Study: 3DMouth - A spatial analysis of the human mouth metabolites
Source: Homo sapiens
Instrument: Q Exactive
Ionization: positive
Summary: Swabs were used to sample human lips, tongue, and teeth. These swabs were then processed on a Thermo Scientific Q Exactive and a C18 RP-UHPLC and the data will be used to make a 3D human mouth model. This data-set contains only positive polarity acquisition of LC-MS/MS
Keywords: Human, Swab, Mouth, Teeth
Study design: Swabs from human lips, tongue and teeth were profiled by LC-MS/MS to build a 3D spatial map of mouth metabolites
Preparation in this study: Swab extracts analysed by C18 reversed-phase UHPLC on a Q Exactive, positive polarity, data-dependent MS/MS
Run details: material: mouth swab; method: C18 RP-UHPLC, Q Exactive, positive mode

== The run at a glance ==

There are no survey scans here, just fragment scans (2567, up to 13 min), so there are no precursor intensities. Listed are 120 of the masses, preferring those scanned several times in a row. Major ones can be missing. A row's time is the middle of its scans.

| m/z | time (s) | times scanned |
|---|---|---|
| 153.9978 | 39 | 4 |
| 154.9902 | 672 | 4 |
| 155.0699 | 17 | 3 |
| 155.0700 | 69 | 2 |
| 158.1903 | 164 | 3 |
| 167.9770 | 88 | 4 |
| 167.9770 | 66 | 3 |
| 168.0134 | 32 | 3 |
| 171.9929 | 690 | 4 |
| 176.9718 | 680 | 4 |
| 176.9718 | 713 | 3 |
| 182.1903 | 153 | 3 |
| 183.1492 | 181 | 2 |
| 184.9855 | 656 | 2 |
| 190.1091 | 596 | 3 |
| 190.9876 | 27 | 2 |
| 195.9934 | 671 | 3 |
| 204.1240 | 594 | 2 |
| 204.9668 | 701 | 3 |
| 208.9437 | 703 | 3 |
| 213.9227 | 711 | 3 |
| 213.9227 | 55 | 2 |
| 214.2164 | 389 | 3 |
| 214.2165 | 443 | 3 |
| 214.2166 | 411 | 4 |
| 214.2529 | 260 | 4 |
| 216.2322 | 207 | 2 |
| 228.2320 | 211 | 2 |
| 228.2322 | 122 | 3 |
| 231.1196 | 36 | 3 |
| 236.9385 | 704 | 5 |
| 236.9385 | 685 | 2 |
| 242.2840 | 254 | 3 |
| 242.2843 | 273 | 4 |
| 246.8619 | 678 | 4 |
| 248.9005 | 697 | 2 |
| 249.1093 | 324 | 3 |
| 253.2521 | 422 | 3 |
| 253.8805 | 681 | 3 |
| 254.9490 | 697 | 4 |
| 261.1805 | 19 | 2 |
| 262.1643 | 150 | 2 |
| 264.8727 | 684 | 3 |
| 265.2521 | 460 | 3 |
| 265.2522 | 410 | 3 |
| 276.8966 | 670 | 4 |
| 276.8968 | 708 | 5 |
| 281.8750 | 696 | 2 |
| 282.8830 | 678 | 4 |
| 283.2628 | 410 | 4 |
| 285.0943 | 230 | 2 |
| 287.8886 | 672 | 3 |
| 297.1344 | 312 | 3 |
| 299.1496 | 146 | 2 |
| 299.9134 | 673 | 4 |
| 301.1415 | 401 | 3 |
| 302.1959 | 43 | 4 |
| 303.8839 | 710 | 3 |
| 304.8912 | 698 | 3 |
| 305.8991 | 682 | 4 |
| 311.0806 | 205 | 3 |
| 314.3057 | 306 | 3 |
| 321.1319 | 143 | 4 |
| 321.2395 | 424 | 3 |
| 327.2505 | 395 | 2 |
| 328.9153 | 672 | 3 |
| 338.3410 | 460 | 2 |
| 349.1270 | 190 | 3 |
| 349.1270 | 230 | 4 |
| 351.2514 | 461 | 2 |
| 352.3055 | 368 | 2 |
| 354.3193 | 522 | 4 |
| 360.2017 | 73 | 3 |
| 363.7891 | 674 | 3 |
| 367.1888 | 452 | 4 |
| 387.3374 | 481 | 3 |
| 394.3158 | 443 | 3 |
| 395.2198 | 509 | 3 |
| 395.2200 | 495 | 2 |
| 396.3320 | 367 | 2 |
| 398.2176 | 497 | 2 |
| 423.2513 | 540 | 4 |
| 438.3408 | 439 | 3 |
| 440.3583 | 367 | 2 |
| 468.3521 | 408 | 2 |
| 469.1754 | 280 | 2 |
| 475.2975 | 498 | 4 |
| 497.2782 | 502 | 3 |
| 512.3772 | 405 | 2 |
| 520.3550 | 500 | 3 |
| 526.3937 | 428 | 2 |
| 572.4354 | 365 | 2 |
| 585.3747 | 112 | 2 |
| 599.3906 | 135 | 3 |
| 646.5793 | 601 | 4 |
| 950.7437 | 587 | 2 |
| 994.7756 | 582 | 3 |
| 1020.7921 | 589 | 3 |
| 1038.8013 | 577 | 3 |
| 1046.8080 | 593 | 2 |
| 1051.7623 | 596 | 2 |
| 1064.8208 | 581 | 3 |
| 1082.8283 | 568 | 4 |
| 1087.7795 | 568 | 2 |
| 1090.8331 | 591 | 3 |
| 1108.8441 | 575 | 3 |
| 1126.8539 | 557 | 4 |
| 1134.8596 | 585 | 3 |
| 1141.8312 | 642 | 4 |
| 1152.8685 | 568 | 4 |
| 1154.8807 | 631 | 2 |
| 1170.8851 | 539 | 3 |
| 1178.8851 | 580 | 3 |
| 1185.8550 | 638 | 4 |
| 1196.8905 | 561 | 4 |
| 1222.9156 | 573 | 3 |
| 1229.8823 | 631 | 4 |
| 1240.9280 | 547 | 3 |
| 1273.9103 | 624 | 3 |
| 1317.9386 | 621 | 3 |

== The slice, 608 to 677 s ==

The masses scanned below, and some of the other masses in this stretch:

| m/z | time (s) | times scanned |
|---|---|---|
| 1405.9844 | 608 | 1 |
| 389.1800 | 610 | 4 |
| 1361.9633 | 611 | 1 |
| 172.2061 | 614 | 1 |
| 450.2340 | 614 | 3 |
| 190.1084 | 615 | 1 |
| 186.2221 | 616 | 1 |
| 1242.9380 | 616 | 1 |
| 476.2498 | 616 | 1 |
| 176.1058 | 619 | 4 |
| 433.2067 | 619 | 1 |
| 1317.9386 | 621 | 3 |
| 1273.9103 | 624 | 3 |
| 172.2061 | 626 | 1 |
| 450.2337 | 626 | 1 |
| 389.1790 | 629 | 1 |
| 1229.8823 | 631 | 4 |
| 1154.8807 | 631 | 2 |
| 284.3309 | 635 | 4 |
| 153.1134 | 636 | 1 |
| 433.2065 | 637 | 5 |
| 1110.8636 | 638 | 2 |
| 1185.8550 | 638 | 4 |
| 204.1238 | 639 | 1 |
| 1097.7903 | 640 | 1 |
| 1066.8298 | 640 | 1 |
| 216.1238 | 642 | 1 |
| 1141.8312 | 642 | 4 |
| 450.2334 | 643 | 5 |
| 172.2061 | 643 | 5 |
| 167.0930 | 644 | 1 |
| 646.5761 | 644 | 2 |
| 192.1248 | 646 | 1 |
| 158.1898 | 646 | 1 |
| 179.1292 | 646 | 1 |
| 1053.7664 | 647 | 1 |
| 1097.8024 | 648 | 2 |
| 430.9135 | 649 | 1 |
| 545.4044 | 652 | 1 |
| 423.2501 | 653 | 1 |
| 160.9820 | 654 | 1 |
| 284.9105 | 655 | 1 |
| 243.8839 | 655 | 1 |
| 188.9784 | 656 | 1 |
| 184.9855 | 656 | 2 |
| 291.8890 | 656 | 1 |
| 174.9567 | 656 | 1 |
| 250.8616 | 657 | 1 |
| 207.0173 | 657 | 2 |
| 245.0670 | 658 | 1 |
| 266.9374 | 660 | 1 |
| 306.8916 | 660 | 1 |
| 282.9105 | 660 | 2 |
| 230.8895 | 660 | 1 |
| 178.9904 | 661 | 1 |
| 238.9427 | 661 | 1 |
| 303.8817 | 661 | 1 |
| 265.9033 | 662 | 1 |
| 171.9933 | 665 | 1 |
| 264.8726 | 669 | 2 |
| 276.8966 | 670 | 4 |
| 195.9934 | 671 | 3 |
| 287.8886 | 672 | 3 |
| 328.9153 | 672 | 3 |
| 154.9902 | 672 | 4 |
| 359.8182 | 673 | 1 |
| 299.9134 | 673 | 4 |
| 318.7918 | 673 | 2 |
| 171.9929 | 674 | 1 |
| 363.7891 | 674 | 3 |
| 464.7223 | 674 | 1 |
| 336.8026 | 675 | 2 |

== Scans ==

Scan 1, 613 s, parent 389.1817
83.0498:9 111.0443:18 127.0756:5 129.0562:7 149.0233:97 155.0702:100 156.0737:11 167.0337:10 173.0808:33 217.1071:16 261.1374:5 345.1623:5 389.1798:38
[M+H]+ of C18H28O9; best candidate, uncertain: 1,4,7,14,17-pentaoxacyclotricosane-8,13,18,23-tetrone, O=C1CCCCC(=O)OCCOC(=O)CCCCC(=O)OCCOCCO1.
Fragment ions: 389.1798 C18H29O9+ (precursor); 217.1071 C10H17O5+; 173.0808 C8H13O4+; 167.0337 C8H7O4+; 155.0702 C8H11O3+; 149.0233 C8H5O3+; 129.0562 C6H9O3+; 127.0756 C7H11O2+; 111.0443 C6H7O2+; 83.0498 C5H7O+
Possible structures for C18H28O9 [M+H]+ (probability): 1,4,7,14,17-pentaoxacyclotricosane-8,13,18,23-tetrone, O=C1CCCCC(=O)OCCOC(=O)CCCCC(=O)OCCOCCO1 (65%); other (35%)

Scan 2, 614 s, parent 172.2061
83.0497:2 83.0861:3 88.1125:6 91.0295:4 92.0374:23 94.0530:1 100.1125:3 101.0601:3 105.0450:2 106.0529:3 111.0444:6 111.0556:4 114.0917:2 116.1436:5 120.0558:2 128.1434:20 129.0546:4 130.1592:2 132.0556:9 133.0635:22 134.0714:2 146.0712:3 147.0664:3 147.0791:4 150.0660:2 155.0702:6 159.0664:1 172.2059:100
Ion formula probably C11H26N+. The call may need more than this one scan.

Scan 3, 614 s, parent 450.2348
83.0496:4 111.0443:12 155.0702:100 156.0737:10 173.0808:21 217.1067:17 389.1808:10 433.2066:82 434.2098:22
Likely 1,4,7,14,17,20-hexaoxacyclohexacosane-8,13,21,26-tetrone, O=C1CCCCC(=O)OCCOCCOC(=O)CCCCC(=O)OCCOCCO1 (C20H32O10, [M+NH4]+). Likely class: Carboxylic acids and derivatives.
Fragment ions: 433.2066 C20H33O10+ (NH3 lost); 389.1808 C18H29O9+ (C2H7NO lost); 217.1067 C10H17O5+; 173.0808 C8H13O4+; 155.0702 C8H11O3+; 111.0443 C6H7O2+; 83.0496 C5H7O+
Possible structures for C20H32O10 [M+NH4]+ (probability): 1,4,7,14,17,20-hexaoxacyclohexacosane-8,13,21,26-tetrone, O=C1CCCCC(=O)OCCOCCOC(=O)CCCCC(=O)OCCOCCO1 (74%); other (26%)

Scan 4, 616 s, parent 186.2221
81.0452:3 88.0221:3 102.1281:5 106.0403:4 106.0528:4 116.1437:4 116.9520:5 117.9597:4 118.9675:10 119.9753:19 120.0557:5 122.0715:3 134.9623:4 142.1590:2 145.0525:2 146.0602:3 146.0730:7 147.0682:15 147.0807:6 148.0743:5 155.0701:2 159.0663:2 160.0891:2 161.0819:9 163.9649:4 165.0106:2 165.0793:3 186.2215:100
Ion formula probably C12H28N+. May be an in-source fragment.

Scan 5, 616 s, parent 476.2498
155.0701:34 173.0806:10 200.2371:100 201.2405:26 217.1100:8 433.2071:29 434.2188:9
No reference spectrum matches. Ranked ion formulas (unconfirmed): C22H38NO10+, score 0.32.

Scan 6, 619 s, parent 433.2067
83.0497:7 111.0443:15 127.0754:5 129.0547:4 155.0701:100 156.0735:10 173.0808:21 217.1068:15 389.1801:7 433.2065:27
[M+H]+ of C20H32O10; best candidate, uncertain: 1,4,7,14,17,20-hexaoxacyclohexacosane-8,13,21,26-tetrone, O=C1CCCCC(=O)OCCOCCOC(=O)CCCCC(=O)OCCOCCO1. Likely class: Carboxylic acids and derivatives.
Fragment ions: 433.2065 C20H33O10+ (precursor); 389.1801 C18H29O9+ (C2H4O lost); 217.1068 C10H17O5+; 173.0808 C8H13O4+; 155.0701 C8H11O3+; 129.0547 C6H9O3+; 127.0754 C7H11O2+; 111.0443 C6H7O2+; 83.0497 C5H7O+
Possible structures for C20H32O10 [M+H]+ (probability): 1,4,7,14,17,20-hexaoxacyclohexacosane-8,13,21,26-tetrone, O=C1CCCCC(=O)OCCOCCOC(=O)CCCCC(=O)OCCOCCO1 (67%); other (33%)

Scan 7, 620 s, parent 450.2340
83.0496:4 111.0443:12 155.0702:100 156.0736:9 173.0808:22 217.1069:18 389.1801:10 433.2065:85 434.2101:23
Likely 1,4,7,14,17,20-hexaoxacyclohexacosane-8,13,21,26-tetrone, O=C1CCCCC(=O)OCCOCCOC(=O)CCCCC(=O)OCCOCCO1 (C20H32O10, [M+NH4]+). Likely class: Carboxylic acids and derivatives.
Fragment ions: 433.2065 C20H33O10+ (NH3 lost); 389.1801 C18H29O9+ (C2H7NO lost); 217.1069 C10H17O5+; 173.0808 C8H13O4+; 155.0702 C8H11O3+; 111.0443 C6H7O2+; 83.0496 C5H7O+
Possible structures for C20H32O10 [M+NH4]+ (probability): 1,4,7,14,17,20-hexaoxacyclohexacosane-8,13,21,26-tetrone, O=C1CCCCC(=O)OCCOCCOC(=O)CCCCC(=O)OCCOCCO1 (74%); other (26%)

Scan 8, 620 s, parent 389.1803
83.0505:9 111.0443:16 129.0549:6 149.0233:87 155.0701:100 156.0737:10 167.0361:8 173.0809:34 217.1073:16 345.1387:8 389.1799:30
[M+H]+ of C18H28O9; best candidate, uncertain: 1,4,7,14,17-pentaoxacyclotricosane-8,13,18,23-tetrone, O=C1CCCCC(=O)OCCOC(=O)CCCCC(=O)OCCOCCO1.
Fragment ions: 389.1799 C18H29O9+ (precursor); 217.1073 C10H17O5+; 173.0809 C8H13O4+; 155.0701 C8H11O3+; 149.0233 C8H5O3+; 129.0549 C6H9O3+; 111.0443 C6H7O2+; 83.0505 C5H7O+
Possible structures for C18H28O9 [M+H]+ (probability): 1,4,7,14,17-pentaoxacyclotricosane-8,13,18,23-tetrone, O=C1CCCCC(=O)OCCOC(=O)CCCCC(=O)OCCOCCO1 (65%); other (35%)

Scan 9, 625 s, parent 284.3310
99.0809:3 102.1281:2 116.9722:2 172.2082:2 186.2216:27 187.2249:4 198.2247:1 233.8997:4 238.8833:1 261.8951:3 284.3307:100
Ion formula probably C19H42N+. This scan alone may not settle the call.
Fragment ions: 284.3307 C19H42N+ (precursor); 186.2216 C12H28N+ (C7H14 lost); 102.1281 C6H16N+

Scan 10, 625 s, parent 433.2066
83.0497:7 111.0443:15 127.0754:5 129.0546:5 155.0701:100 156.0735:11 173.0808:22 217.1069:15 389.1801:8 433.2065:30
[M+H]+ of C20H32O10; best candidate, uncertain: 1,4,7,14,17,20-hexaoxacyclohexacosane-8,13,21,26-tetrone, O=C1CCCCC(=O)OCCOCCOC(=O)CCCCC(=O)OCCOCCO1. Likely class: Carboxylic acids and derivatives.
Fragment ions: 433.2065 C20H33O10+ (precursor); 389.1801 C18H29O9+ (C2H4O lost); 217.1069 C10H17O5+; 173.0808 C8H13O4+; 155.0701 C8H11O3+; 129.0546 C6H9O3+; 127.0754 C7H11O2+; 111.0443 C6H7O2+; 83.0497 C5H7O+
Possible structures for C20H32O10 [M+H]+ (probability): 1,4,7,14,17,20-hexaoxacyclohexacosane-8,13,21,26-tetrone, O=C1CCCCC(=O)OCCOCCOC(=O)CCCCC(=O)OCCOCCO1 (67%); other (33%)

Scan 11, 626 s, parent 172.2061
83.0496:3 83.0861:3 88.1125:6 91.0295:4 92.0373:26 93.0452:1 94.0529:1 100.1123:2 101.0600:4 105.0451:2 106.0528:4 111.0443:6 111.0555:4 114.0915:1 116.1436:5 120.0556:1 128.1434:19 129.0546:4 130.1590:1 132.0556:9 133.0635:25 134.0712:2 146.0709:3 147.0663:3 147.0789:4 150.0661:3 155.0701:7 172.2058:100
Ion formula probably C11H26N+. The call may need more than this one scan.

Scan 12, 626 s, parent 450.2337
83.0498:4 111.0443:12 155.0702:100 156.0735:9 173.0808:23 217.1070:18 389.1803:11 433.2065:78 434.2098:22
Likely 1,4,7,14,17,20-hexaoxacyclohexacosane-8,13,21,26-tetrone, O=C1CCCCC(=O)OCCOCCOC(=O)CCCCC(=O)OCCOCCO1 (C20H32O10, [M+NH4]+). Likely class: Carboxylic acids and derivatives.
Fragment ions: 433.2065 C20H33O10+ (NH3 lost); 389.1803 C18H29O9+ (C2H7NO lost); 217.1070 C10H17O5+; 173.0808 C8H13O4+; 155.0702 C8H11O3+; 111.0443 C6H7O2+; 83.0498 C5H7O+
Possible structures for C20H32O10 [M+NH4]+ (probability): 1,4,7,14,17,20-hexaoxacyclohexacosane-8,13,21,26-tetrone, O=C1CCCCC(=O)OCCOCCOC(=O)CCCCC(=O)OCCOCCO1 (74%); other (26%)

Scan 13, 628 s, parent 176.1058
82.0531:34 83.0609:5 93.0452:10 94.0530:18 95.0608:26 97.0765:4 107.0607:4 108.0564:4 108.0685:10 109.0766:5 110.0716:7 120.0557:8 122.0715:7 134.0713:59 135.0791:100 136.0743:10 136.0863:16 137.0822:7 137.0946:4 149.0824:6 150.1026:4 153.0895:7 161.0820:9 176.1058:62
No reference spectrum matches. Formula: undetermined. Small ions: 109.0766 C6H9N2+.

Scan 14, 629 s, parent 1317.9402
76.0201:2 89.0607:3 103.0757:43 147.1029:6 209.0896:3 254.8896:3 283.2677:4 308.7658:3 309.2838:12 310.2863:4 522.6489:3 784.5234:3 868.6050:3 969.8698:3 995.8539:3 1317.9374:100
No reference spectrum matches. Formula: undetermined. Small ions: 147.1029 C7H15O3+, 89.0607 C4H9O2+.

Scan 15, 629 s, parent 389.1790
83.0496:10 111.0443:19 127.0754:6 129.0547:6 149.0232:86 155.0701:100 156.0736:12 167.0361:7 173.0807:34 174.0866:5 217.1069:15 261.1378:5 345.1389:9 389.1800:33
[M+H]+ of C18H28O9; best candidate, uncertain: 1,4,7,14,17-pentaoxacyclotricosane-8,13,18,23-tetrone, O=C1CCCCC(=O)OCCOC(=O)CCCCC(=O)OCCOCCO1.
Fragment ions: 389.1800 C18H29O9+ (precursor); 217.1069 C10H17O5+; 173.0807 C8H13O4+; 155.0701 C8H11O3+; 149.0232 C8H5O3+; 129.0547 C6H9O3+; 127.0754 C7H11O2+; 111.0443 C6H7O2+; 83.0496 C5H7O+
Possible structures for C18H28O9 [M+H]+ (probability): 1,4,7,14,17-pentaoxacyclotricosane-8,13,18,23-tetrone, O=C1CCCCC(=O)OCCOC(=O)CCCCC(=O)OCCOCCO1 (65%); other (35%)

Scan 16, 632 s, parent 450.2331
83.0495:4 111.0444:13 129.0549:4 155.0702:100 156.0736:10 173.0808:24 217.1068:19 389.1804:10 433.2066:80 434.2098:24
Likely 1,4,7,14,17,20-hexaoxacyclohexacosane-8,13,21,26-tetrone, O=C1CCCCC(=O)OCCOCCOC(=O)CCCCC(=O)OCCOCCO1 (C20H32O10, [M+NH4]+). Likely class: Carboxylic acids and derivatives.
Fragment ions: 433.2066 C20H33O10+ (NH3 lost); 389.1804 C18H29O9+ (C2H7NO lost); 217.1068 C10H17O5+; 173.0808 C8H13O4+; 155.0702 C8H11O3+; 129.0549 C6H9O3+; 111.0444 C6H7O2+; 83.0495 C5H7O+
Possible structures for C20H32O10 [M+NH4]+ (probability): 1,4,7,14,17,20-hexaoxacyclohexacosane-8,13,21,26-tetrone, O=C1CCCCC(=O)OCCOCCOC(=O)CCCCC(=O)OCCOCCO1 (74%); other (26%)

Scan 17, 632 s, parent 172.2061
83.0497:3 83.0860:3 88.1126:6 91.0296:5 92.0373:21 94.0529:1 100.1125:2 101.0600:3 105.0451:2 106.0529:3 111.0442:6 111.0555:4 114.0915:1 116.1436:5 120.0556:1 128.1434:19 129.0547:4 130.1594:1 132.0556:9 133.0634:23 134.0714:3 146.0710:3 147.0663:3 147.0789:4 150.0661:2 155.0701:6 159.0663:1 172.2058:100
Ion formula probably C11H26N+. The call may need more than this one scan.

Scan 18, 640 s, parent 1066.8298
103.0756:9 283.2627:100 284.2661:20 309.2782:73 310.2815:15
C58H116NO15+; most likely C58H112O15 as [M+NH4]+. No structure assigned.
Fragment ions: 309.2782 C20H37O2+; 283.2627 C18H35O2+; 103.0756 C5H11O2+
Possible structures for C58H112O15 [M+NH4]+ (probability): CCCCCCCCC=CCCCCCCCC(=O)OCCOCCOCCOCCOCCOCCOCCOCCOCCOCCOCCOCCOC(=O)CCCCCCCCCCCCCCC (in silico) (18%); other (82%)

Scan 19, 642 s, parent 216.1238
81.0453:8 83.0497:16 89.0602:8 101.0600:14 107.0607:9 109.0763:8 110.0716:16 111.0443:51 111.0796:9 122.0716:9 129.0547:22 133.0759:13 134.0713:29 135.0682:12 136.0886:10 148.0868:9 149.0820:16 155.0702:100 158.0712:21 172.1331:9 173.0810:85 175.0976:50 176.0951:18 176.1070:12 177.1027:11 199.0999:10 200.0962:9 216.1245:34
Ion formula probably C9H15N5Na+. This ion alone may not settle the call.
Fragment ions: 216.1245 C9H15N5Na+ (precursor); 176.1070 C9H12N4+•; 175.0976 C9H11N4+; 173.0810 C7H10N4Na+ (C2H5N lost); 149.0820 C7H9N4+ (C2H6NNa lost); 148.0868 C8H10N3+ (CH5N2Na lost); 136.0886 C7H10N3+ (C2H5N2Na lost); 135.0682 C6H7N4+ (C3H8NNa lost); 134.0713 C7H8N3+ (C2H7N2Na lost); 133.0759 C8H9N2+ (CH6N3Na lost); 129.0547 C7H8NNa+•; 122.0716 C6H8N3+ (C3H7N2Na lost); 110.0716 C5H8N3+; 109.0763 C6H9N2+; 107.0607 C6H7N2+; 81.0453 C4H5N2+

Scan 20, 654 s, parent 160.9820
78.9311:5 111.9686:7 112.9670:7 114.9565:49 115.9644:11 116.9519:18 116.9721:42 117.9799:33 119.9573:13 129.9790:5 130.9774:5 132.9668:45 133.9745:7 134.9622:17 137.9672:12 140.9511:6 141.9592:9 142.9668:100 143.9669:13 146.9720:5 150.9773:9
Reads as inorganic or metal-containing ion.

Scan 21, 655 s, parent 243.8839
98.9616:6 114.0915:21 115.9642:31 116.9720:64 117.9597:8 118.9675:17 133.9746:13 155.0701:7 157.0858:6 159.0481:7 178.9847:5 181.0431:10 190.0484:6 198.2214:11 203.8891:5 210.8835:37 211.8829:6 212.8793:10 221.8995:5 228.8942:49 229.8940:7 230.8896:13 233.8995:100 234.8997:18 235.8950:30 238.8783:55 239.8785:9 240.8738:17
Reads as inorganic or metal-containing ion.

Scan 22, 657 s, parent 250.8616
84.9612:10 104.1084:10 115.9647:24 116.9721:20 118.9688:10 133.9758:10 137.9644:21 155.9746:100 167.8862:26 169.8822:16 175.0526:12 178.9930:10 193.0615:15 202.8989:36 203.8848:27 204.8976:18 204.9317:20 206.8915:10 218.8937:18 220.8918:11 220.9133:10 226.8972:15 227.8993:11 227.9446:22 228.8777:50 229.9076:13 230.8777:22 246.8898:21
Reads as inorganic or metal-containing ion.

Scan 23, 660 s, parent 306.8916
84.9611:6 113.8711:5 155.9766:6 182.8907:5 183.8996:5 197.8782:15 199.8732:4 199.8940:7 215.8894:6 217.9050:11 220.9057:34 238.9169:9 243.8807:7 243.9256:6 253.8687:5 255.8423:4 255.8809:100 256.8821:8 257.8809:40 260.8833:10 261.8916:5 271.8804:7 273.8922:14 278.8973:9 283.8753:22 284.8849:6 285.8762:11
Reads as inorganic or metal-containing ion.

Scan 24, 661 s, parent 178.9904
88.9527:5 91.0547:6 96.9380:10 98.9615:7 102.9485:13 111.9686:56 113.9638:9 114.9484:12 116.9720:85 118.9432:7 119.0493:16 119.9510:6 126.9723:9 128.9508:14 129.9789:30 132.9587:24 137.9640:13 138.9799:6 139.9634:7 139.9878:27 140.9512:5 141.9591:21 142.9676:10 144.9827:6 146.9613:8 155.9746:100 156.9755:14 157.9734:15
Reads as inorganic or metal-containing ion.

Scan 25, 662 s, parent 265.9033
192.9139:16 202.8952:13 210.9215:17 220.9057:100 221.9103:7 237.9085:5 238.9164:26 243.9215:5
Reads as inorganic or metal-containing ion. This scan alone may not settle the call.

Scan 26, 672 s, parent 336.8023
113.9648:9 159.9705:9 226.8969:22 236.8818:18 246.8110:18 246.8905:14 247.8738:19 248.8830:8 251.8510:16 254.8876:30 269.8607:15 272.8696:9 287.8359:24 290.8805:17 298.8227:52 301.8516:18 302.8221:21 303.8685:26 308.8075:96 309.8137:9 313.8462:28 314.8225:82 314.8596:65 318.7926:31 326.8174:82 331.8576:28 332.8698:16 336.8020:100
Reads as inorganic or metal-containing ion.

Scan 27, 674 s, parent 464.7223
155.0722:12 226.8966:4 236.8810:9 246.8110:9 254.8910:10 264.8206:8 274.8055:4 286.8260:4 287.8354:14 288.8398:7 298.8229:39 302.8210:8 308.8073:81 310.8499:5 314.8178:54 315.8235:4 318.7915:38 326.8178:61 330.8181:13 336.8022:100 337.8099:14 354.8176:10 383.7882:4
Reads as inorganic or metal-containing ion.

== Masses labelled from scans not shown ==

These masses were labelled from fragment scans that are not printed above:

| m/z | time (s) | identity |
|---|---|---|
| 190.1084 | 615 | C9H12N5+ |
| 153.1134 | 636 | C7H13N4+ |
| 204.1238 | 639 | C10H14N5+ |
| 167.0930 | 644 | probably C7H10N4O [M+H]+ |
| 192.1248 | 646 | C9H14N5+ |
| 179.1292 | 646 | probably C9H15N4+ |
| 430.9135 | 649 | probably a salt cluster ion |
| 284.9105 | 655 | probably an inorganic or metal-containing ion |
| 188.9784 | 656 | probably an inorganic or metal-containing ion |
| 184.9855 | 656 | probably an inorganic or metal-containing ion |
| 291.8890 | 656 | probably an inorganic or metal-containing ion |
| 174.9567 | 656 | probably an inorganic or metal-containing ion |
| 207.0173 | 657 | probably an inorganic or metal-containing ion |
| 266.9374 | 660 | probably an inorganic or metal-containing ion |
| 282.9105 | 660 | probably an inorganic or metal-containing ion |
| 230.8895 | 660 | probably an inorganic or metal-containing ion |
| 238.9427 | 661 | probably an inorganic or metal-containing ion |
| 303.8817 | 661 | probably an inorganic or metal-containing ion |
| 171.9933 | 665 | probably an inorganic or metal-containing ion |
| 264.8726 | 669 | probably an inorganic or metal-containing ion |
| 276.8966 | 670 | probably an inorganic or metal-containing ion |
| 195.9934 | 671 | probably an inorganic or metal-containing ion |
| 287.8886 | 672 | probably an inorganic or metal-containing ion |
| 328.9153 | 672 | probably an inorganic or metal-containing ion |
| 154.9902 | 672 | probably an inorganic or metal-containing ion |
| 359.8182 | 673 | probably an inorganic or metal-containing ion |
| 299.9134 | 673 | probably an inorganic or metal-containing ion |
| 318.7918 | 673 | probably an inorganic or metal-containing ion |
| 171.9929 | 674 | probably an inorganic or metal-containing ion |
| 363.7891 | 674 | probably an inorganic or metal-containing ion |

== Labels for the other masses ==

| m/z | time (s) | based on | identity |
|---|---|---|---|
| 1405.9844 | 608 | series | probably an ethoxylated polymer, in a series 44.026 Da apart in neutral mass |
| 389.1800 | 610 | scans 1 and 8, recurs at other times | tentatively 1,4,7,14,17-pentaoxacyclotricosane-8,13,18,23-tetrone, C18H28O9 [M+H]+, usually a lab contaminant (perhaps background, or a peak's tail) |
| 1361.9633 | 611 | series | probably an ethoxylated polymer, in a series 44.026 Da apart in neutral mass |
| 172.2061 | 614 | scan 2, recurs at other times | tentatively C11H26N+ (perhaps background, or a peak's tail) |
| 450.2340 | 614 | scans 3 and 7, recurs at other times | likely 1,4,7,14,17,20-hexaoxacyclohexacosane-8,13,21,26-tetrone, C20H32O10 [M+NH4]+, usually a lab contaminant (perhaps background, or a peak's tail) |
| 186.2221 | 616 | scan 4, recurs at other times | tentatively C12H28N+ (perhaps background, or a peak's tail) |
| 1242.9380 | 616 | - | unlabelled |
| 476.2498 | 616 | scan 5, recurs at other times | unlabelled (perhaps background, or a peak's tail) |
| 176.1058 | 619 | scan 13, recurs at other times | unlabelled (perhaps background, or a peak's tail) |
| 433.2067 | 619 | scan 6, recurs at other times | tentatively 1,4,7,14,17,20-hexaoxacyclohexacosane-8,13,21,26-tetrone, C20H32O10 [M+H]+, usually a lab contaminant (perhaps background, or a peak's tail) |
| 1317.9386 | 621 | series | probably an ethoxylated polymer, in a series 44.026 Da apart in neutral mass |
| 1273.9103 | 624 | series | probably an ethoxylated polymer, in a series 44.026 Da apart in neutral mass |
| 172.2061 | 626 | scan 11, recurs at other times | tentatively C11H26N+ (perhaps background, or a peak's tail) |
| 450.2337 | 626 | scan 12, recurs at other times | likely 1,4,7,14,17,20-hexaoxacyclohexacosane-8,13,21,26-tetrone, C20H32O10 [M+NH4]+, usually a lab contaminant (perhaps background, or a peak's tail) |
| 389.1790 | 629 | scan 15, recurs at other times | tentatively 1,4,7,14,17-pentaoxacyclotricosane-8,13,18,23-tetrone, C18H28O9 [M+H]+, usually a lab contaminant (perhaps background, or a peak's tail) |
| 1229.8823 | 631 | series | probably an ethoxylated polymer, in a series 44.026 Da apart in neutral mass |
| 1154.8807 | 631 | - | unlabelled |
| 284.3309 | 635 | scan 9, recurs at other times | tentatively C19H42N+ (perhaps background, or a peak's tail) |
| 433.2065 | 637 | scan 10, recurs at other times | tentatively 1,4,7,14,17,20-hexaoxacyclohexacosane-8,13,21,26-tetrone, C20H32O10 [M+H]+, usually a lab contaminant (perhaps background, or a peak's tail) |
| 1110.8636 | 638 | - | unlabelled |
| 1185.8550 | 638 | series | probably an ethoxylated polymer, in a series 44.026 Da apart in neutral mass |
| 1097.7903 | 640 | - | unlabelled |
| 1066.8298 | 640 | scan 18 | probably C58H112O15 [M+NH4]+ |
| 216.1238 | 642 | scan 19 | tentatively C9H15N5Na+ |
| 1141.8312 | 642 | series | probably an ethoxylated polymer, in a series 44.026 Da apart in neutral mass |
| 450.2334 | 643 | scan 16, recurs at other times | likely 1,4,7,14,17,20-hexaoxacyclohexacosane-8,13,21,26-tetrone, C20H32O10 [M+NH4]+, usually a lab contaminant (perhaps background, or a peak's tail) |
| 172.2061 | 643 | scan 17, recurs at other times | tentatively C11H26N+ (perhaps background, or a peak's tail) |
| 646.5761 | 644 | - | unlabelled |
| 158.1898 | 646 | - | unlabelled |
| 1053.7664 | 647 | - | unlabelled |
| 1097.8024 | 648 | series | probably an ethoxylated polymer, in a series 44.026 Da apart in neutral mass |
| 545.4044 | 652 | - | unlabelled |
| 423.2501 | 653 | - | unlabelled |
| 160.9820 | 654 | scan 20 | probably an inorganic or metal-containing ion |
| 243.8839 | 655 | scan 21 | probably an inorganic or metal-containing ion |
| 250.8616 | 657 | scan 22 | probably an inorganic or metal-containing ion |
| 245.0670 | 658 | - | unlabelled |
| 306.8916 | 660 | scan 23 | probably an inorganic or metal-containing ion |
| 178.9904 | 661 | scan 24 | probably an inorganic or metal-containing ion |
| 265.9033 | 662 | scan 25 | probably an inorganic or metal-containing ion |
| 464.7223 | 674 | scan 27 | probably an inorganic or metal-containing ion |
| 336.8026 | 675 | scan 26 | probably an inorganic or metal-containing ion |